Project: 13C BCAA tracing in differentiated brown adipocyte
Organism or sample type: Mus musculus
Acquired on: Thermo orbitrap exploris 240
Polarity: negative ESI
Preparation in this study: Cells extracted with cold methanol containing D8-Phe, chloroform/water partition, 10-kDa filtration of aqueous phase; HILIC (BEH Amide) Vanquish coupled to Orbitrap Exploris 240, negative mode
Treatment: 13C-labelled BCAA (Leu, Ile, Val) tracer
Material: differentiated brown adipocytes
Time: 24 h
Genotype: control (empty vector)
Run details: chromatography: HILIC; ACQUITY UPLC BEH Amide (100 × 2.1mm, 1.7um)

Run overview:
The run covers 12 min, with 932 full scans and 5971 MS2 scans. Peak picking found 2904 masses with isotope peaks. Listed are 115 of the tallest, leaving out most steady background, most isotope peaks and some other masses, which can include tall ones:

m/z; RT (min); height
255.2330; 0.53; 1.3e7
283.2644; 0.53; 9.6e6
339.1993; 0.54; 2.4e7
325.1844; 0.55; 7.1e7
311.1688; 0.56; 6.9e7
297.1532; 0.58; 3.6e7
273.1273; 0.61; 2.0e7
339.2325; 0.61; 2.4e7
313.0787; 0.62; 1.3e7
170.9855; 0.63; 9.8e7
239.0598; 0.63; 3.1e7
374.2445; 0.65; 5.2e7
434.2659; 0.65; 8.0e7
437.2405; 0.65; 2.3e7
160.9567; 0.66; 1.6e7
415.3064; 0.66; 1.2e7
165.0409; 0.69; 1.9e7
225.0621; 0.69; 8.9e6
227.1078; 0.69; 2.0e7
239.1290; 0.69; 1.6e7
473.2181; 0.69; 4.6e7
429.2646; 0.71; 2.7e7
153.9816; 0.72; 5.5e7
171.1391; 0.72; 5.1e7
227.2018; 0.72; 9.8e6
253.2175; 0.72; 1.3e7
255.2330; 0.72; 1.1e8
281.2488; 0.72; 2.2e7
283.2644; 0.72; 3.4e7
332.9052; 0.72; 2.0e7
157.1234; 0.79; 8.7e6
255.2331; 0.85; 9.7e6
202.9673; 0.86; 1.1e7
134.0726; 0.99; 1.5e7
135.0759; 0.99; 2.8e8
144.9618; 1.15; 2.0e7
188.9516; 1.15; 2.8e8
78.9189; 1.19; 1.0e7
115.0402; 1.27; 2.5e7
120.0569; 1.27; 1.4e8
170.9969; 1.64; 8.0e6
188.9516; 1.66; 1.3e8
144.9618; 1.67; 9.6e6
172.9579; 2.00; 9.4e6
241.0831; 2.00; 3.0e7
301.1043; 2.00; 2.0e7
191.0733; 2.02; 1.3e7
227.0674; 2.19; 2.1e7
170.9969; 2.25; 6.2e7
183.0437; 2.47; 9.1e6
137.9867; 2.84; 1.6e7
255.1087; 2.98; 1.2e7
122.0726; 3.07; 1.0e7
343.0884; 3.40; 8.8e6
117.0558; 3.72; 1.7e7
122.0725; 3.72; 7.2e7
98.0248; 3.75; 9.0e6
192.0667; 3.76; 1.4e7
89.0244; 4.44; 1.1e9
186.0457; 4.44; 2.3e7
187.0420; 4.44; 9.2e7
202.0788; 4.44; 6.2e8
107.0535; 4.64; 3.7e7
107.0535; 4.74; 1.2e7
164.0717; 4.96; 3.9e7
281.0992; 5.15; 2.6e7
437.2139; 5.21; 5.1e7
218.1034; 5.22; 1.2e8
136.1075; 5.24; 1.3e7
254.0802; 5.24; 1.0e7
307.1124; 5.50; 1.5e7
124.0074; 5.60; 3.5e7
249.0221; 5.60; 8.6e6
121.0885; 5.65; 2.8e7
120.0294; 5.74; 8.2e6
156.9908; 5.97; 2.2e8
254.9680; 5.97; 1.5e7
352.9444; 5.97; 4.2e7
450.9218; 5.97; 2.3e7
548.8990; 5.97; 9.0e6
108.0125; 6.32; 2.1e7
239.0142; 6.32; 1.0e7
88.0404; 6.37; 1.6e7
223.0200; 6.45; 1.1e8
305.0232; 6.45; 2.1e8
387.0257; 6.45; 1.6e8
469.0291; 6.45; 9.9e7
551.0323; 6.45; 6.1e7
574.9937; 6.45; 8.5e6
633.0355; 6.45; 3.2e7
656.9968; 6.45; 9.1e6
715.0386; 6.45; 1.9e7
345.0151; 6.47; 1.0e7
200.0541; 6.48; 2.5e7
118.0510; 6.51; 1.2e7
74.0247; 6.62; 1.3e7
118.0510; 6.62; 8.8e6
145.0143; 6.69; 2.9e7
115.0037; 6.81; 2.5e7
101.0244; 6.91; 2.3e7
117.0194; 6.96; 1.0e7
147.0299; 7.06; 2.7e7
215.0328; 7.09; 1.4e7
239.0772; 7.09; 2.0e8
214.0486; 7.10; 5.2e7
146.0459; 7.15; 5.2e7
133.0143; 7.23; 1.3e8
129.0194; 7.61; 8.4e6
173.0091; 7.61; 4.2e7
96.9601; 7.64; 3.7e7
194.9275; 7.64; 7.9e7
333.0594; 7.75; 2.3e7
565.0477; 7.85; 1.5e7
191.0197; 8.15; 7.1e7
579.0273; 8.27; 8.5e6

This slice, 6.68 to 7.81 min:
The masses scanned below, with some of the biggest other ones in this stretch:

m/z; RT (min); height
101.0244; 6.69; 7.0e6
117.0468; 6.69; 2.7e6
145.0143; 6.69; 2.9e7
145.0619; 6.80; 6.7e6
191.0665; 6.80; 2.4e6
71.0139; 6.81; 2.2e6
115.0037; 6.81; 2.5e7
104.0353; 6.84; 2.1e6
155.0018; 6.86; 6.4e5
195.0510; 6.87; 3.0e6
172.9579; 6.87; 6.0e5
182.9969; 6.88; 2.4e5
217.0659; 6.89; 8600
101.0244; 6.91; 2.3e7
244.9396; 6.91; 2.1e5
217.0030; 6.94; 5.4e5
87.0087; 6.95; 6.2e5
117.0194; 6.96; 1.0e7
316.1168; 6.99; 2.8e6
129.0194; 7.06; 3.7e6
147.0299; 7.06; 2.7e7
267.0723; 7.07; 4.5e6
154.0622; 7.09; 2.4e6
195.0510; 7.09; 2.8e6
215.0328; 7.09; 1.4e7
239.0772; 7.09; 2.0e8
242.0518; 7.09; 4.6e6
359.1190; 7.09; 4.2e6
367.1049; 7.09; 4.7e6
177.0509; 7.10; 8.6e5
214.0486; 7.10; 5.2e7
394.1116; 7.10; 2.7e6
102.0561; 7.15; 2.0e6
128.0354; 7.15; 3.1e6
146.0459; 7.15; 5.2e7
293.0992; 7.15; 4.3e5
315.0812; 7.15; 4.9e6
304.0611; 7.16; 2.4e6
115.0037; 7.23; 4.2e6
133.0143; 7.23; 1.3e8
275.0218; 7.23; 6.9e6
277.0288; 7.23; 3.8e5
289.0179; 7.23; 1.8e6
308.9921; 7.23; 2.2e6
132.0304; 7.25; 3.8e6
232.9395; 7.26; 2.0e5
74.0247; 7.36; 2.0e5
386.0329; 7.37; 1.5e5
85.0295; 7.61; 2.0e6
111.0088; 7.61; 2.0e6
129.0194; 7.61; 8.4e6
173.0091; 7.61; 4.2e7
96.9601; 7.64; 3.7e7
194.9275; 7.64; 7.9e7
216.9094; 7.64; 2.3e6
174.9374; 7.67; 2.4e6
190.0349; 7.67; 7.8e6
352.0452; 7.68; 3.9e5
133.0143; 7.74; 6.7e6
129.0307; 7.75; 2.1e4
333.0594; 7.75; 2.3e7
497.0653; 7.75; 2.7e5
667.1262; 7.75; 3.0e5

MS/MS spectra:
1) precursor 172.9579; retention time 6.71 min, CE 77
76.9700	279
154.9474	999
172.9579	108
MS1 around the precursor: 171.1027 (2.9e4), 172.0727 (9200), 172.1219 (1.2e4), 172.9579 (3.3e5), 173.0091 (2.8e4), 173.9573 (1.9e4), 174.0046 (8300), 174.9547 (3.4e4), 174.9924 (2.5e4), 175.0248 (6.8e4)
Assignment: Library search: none. Candidate ion formulas, none certain: C5H2ClN2OS-, score 0.30. Neutral losses: H2O to 154.9474.

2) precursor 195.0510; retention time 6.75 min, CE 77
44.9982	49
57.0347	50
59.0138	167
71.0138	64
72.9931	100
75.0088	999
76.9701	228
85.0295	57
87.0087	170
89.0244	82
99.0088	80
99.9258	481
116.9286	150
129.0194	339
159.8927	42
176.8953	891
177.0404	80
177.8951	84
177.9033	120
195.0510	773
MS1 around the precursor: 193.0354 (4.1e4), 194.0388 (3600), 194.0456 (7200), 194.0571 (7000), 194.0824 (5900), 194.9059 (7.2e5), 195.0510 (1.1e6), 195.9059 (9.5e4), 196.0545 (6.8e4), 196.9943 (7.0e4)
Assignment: [M-H]- of C6H12O7; probably Gluconic acid, O=C(O)C(O)C(O)C(O)C(O)CO or a near isomer.

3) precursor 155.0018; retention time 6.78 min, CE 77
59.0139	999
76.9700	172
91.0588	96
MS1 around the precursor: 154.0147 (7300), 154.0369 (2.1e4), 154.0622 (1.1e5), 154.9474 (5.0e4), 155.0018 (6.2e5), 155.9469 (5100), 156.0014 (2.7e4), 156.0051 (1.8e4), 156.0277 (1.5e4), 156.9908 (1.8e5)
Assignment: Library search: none. Candidate ion formulas, none certain: C3H7O5S-, score 0.71. Top candidate: [M-H]- of C3H8O5S. Under C3H7O5S-: peaks explained: 76.9700 CHO2S-, 59.0139 C2H3O2-.

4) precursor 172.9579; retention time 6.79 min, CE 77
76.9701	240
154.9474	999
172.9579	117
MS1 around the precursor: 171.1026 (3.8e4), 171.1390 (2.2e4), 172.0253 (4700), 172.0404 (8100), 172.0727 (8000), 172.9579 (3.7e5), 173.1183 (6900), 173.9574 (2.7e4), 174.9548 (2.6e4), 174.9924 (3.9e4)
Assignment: Likely inorganic or metal-containing ion.

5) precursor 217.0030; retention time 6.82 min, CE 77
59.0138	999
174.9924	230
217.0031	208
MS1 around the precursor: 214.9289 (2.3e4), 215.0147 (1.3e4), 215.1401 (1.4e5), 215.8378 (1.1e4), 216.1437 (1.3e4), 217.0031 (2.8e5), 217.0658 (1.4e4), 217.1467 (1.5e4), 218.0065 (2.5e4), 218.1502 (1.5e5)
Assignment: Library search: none. Candidate ion formulas, none certain: C4H11O6P2-, score 0.12. Neutral losses: C2H2O to 174.9924. Small ions: 59.0138 C2H3O2-.

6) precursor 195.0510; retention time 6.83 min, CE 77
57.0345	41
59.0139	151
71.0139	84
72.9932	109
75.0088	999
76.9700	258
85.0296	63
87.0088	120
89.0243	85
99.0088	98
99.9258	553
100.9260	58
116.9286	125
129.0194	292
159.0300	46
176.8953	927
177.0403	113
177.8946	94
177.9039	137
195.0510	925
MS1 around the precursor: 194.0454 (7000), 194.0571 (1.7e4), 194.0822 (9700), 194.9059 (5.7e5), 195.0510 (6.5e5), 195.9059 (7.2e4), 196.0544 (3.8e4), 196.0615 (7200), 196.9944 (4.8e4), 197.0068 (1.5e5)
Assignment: [M-H]- of C6H12O7; probably Gluconic acid, O=C(O)C(O)C(O)C(O)C(O)CO or a near isomer.

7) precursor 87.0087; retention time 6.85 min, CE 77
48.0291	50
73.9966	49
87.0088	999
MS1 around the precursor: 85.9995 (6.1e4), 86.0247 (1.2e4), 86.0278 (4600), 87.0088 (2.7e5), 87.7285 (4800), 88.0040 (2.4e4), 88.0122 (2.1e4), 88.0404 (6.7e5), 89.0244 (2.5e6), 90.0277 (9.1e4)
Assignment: The ion is C3H3O3-. This scan alone may not settle the call.

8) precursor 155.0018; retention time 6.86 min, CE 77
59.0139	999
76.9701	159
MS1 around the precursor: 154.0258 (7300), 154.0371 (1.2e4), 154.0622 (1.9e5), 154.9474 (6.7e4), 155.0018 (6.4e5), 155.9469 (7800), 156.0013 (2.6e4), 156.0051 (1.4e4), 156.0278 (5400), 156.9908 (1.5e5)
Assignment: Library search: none. Candidate ion formulas, none certain: C3H7O5S-, score 0.76. Top candidate: [M-H]- of C3H8O5S. Under C3H7O5S-: assigned product ions: 76.9701 CHO2S-, 59.0139 C2H3O2-.

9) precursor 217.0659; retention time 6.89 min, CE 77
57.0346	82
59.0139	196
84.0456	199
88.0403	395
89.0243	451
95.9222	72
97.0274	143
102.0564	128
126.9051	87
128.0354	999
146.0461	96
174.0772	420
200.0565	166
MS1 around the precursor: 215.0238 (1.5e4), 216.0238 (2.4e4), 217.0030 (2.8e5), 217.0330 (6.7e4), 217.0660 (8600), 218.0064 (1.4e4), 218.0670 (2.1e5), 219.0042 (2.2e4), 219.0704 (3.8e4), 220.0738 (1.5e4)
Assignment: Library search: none. No confident formula. Small ions: 128.0354 C5H6NO3-, 102.0564 C4H8NO2-, 89.0243 C3H5O3-, 88.0403 C3H6NO2-, 84.0456 C4H6NO-, 59.0139 C2H3O2-, 57.0346 C3H5O-. Possible markers: 89.0243 (lactate). The spectrum may be mixed.

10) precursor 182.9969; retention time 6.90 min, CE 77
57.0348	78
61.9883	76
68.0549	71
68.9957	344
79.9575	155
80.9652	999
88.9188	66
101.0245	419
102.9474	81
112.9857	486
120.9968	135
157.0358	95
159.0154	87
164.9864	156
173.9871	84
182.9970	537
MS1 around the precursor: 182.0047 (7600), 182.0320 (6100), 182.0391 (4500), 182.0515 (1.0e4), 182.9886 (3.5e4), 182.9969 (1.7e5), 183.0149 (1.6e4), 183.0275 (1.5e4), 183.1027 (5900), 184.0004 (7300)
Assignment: Best ion formula, uncertain: C4H7O6S-. The call may need more than this one scan.
Fragment ions: 182.9970: precursor; 164.9864: C4H5O5S- (H2O lost); 120.9968: C3H5O3S- (CH2O3 lost); 101.0245: C4H5O3- (H2O3S lost); 80.9652: HO3S-; 57.0348: C3H5O-

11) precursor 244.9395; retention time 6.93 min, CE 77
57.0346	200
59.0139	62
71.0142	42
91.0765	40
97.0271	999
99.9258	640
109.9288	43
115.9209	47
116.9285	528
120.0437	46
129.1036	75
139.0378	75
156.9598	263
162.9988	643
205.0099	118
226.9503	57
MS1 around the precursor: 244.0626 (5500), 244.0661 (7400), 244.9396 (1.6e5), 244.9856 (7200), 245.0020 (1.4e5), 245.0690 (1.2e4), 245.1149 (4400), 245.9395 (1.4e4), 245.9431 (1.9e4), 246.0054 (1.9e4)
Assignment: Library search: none. No confident formula. The spectrum may be mixed.

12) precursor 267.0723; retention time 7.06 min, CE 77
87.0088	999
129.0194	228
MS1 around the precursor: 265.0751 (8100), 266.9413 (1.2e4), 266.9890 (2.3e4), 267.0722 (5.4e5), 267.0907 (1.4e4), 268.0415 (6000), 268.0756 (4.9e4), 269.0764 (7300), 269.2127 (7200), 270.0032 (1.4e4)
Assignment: [M-H]- of C9H16O9; best candidate, uncertain: deamino-beta-neuraminic acid, O=C(O)C1(O)CC(O)C(O)C(C(O)C(O)CO)O1.
Chance of each structure for C9H16O9 [M-H]-: deamino-beta-neuraminic acid, O=C(O)C1(O)CC(O)C(O)C(C(O)C(O)CO)O1, p=63%; siaX, O=C(O)C(=O)CC(O)C(O)C(O)C(O)C(O)CO, p=18%; something else, p=19%
Fragment ions: 129.0194: C5H5O4-; 87.0088: C3H3O3-

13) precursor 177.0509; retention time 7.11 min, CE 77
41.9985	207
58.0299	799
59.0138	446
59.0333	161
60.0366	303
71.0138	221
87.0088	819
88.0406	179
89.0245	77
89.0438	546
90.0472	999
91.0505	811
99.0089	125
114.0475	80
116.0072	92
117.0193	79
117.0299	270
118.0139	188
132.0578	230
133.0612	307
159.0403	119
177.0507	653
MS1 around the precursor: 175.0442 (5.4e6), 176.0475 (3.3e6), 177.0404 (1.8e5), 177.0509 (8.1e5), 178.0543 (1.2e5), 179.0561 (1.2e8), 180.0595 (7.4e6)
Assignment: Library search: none. No confident formula. Neutral losses: H2O to 159.0403, CO2 to 133.0612, C2H4O2 to 117.0299, C3H2O3 to 91.0505. Small ions: 117.0193 C4H5O4-, 99.0089 C4H3O3-, 89.0245 C3H5O3-, 88.0406 C3H6NO2-, 87.0088 C3H3O3-, 71.0138 C3H3O2-, 59.0138 C2H3O2-, 58.0299 C2H4NO-.

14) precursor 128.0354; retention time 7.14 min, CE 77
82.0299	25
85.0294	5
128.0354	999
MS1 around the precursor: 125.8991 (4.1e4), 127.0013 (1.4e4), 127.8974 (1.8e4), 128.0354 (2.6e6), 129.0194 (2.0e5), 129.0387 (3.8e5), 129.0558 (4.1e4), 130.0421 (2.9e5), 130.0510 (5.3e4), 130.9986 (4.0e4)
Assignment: The ion is C5H6NO3-. Likely class: Carboxylic acids and derivatives. This scan alone may not settle the call.
Fragment ions: 128.0354: precursor; 85.0294: C4H5O2- (HNCO lost); 82.0299: C4H4NO- (CH2O2 lost)

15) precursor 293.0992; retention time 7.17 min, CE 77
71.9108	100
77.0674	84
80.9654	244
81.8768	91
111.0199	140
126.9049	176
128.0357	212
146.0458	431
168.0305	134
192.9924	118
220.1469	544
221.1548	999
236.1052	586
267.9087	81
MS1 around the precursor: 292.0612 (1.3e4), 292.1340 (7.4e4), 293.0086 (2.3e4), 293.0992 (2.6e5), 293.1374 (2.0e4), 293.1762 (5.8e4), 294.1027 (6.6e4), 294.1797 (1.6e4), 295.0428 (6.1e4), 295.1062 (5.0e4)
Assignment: The ion is C10H17N2O8-. Another ion of the same compound would help confirm this. Much of the strong signal is not assigned to this ion.

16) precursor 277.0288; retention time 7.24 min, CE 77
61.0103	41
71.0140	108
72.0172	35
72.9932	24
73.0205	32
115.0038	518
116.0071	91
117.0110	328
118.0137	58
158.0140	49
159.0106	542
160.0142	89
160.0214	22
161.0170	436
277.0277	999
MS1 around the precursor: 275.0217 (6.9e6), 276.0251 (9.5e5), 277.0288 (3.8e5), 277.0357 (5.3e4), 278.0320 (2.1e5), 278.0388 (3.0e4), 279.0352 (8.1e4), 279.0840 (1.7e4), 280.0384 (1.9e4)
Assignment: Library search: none. No confident formula. Small ions: 71.0140 C3H3O2-.

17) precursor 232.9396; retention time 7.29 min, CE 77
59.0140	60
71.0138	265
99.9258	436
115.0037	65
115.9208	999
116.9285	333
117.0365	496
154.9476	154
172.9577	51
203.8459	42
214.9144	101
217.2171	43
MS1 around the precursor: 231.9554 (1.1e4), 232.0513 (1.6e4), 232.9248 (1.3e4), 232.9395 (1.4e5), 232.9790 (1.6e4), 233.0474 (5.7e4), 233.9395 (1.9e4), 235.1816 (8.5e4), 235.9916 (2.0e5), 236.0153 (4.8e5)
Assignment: Likely inorganic or metal-containing ion.

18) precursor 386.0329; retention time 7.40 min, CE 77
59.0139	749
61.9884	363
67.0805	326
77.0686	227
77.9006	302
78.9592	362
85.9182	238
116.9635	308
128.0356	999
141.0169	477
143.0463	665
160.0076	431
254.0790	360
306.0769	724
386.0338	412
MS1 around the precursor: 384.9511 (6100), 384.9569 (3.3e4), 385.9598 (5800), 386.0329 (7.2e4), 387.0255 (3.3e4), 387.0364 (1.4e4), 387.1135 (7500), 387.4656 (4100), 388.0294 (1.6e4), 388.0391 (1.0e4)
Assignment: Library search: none. Candidate ion formulas, none certain: C10H16N3O9S2-, score 0.11. Neutral losses: SO3 to 306.0769. Small ions: 143.0463 C5H7N2O3-, 128.0356 C5H6NO3-, 59.0139 C2H3O2-.

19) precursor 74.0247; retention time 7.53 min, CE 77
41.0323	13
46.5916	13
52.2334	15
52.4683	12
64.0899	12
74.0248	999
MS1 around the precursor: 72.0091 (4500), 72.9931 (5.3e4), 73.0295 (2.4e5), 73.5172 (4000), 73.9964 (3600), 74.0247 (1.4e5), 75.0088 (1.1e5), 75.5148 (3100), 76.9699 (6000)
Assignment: The ion is C2H4NO2-. May be an in-source fragment.

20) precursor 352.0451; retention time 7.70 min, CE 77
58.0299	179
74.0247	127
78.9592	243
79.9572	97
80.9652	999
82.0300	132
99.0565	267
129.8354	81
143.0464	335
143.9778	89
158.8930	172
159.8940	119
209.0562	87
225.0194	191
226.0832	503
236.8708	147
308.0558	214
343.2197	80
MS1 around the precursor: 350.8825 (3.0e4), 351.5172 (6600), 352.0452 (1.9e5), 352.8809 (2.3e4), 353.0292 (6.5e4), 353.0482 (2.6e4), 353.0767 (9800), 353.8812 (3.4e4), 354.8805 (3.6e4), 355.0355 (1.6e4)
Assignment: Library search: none. Candidate ion formulas, none certain: C10H14N3O9S-, score 0.43. Neutral losses: CO2 to 308.0558. Small ions: 143.0464 C5H7N2O3-, 99.0565 C4H7N2O-, 82.0300 C4H4NO-, 74.0247 C2H4NO2-, 58.0299 C2H4NO-.

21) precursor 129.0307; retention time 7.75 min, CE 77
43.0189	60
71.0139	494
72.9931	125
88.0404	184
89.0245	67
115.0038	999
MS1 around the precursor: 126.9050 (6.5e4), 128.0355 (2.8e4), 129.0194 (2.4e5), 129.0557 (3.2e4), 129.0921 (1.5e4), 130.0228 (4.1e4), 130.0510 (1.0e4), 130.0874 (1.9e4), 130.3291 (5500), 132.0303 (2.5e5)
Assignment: The ion is C4H5N2O3-. Another ion of the same compound would help confirm this. Much of the strong signal is not assigned to this ion. The spectrum may be mixed.

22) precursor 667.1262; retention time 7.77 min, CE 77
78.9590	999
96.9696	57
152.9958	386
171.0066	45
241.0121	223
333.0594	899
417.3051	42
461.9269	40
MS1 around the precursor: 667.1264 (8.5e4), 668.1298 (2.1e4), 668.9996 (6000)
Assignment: Best ion formula, uncertain: C18H37O22P2-.
Fragment ions: 333.0594: C9H18O11P-; 241.0121: C6H10O8P-; 171.0066: C3H8O6P-; 152.9958: C3H6O5P-; 96.9696: H2O4P-; 78.9590: O3P-

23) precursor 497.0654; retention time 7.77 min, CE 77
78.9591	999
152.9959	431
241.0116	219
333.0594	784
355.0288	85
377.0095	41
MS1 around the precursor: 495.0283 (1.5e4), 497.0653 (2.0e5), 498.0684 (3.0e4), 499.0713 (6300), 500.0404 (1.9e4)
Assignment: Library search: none. Candidate ion formulas, none certain: C15H23N4O9P2S-, score 0.13.

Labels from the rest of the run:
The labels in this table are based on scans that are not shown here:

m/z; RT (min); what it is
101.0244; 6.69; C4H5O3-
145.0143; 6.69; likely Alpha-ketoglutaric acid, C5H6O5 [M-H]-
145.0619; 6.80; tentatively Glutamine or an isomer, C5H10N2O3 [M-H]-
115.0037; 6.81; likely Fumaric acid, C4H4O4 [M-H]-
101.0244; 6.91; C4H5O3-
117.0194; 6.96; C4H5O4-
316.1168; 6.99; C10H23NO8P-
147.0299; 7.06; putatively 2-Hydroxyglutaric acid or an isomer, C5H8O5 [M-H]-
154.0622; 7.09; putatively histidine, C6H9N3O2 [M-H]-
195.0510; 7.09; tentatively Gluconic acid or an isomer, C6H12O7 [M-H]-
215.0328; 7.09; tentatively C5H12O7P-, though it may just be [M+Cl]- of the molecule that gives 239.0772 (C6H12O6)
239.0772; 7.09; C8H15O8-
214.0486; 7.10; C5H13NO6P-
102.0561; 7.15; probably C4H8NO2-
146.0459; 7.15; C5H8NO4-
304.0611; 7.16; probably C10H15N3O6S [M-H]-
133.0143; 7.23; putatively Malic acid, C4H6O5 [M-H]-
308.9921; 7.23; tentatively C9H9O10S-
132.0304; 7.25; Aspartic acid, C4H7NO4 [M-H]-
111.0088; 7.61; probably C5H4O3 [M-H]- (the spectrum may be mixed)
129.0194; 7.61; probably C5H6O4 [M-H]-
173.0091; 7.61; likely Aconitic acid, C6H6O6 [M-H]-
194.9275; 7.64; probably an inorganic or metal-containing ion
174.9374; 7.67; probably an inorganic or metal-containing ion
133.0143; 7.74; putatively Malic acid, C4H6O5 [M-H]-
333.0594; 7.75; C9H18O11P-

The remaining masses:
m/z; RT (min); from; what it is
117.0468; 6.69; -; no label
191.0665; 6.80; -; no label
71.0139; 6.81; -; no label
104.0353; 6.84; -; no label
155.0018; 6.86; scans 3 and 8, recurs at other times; no label (perhaps background, or a peak's tail)
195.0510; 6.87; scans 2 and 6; likely Gluconic acid or an isomer, C6H12O7 [M-H]-
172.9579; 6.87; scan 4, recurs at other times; probably an inorganic or metal-containing ion (perhaps background, or a peak's tail)
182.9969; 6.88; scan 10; tentatively C4H7O6S-
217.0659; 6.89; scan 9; no label
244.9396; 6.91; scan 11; no label
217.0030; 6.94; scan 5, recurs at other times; no label (perhaps background, or a peak's tail)
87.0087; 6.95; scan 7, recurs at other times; probably C3H3O3- (perhaps background, or a peak's tail)
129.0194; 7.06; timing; probably [M-H-H2O]- of the molecule that gives 147.0299 (putatively 2-Hydroxyglutaric acid or an isomer)
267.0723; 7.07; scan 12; tentatively deamino-beta-neuraminic acid, C9H16O9 [M-H]-
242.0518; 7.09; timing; probably [M+NO3]- of the molecule that gives 239.0772 (C6H12O6)
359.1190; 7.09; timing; probably [2M-H]- of the molecule that gives 239.0772 (C6H12O6)
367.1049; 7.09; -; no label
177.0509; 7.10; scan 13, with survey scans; probably an isotope peak of 176.0475
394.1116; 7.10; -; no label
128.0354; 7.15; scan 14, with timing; probably [M-H-H2O]- of the molecule that gives 146.0459 (C5H9NO4)
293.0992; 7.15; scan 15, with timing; probably [2M-H]- of the molecule that gives 146.0459 (C5H9NO4)
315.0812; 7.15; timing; probably [2M+Na-2H]- of the molecule that gives 146.0459 (C5H9NO4)
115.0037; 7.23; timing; probably [M-H-H2O]- of the molecule that gives 133.0143 (putatively Malic acid)
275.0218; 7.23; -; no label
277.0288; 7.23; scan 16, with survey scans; probably an isotope peak of 275.0218
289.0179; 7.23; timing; probably [2M+Na-2H]- of the molecule that gives 133.0143 (putatively Malic acid)
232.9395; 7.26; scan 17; probably an inorganic or metal-containing ion
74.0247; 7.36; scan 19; probably C2H4NO2-
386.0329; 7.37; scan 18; no label
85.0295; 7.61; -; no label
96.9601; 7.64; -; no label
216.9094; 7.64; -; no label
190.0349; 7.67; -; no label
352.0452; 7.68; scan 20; no label
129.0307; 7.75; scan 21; probably C4H5N2O3- (the spectrum may be mixed)
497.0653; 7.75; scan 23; no label
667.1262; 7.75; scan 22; tentatively C18H37O22P2-

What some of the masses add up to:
- At 7.06 min, 2 masses probably come from one molecule, putatively 2-Hydroxyglutaric acid or an isomer (C5H8O5): 147.0299 [M-H]- and 129.0194 [M-H-H2O]-.
- At 7.09 min, 3 masses probably come from one molecule, C6H12O6: 239.0772 [M+CH3COO]-, 242.0518 [M+NO3]- and 359.1190 [2M-H]-.
- At 7.15 min, 4 masses probably come from one molecule, C5H9NO4: 146.0459 [M-H]-, 128.0354 [M-H-H2O]-, 293.0992 [2M-H]- and 315.0812 [2M+Na-2H]-.
- At 7.23 min, 3 masses probably come from one molecule, putatively Malic acid (C4H6O5): 133.0143 [M-H]-, 115.0037 [M-H-H2O]- and 289.0179 [2M+Na-2H]-.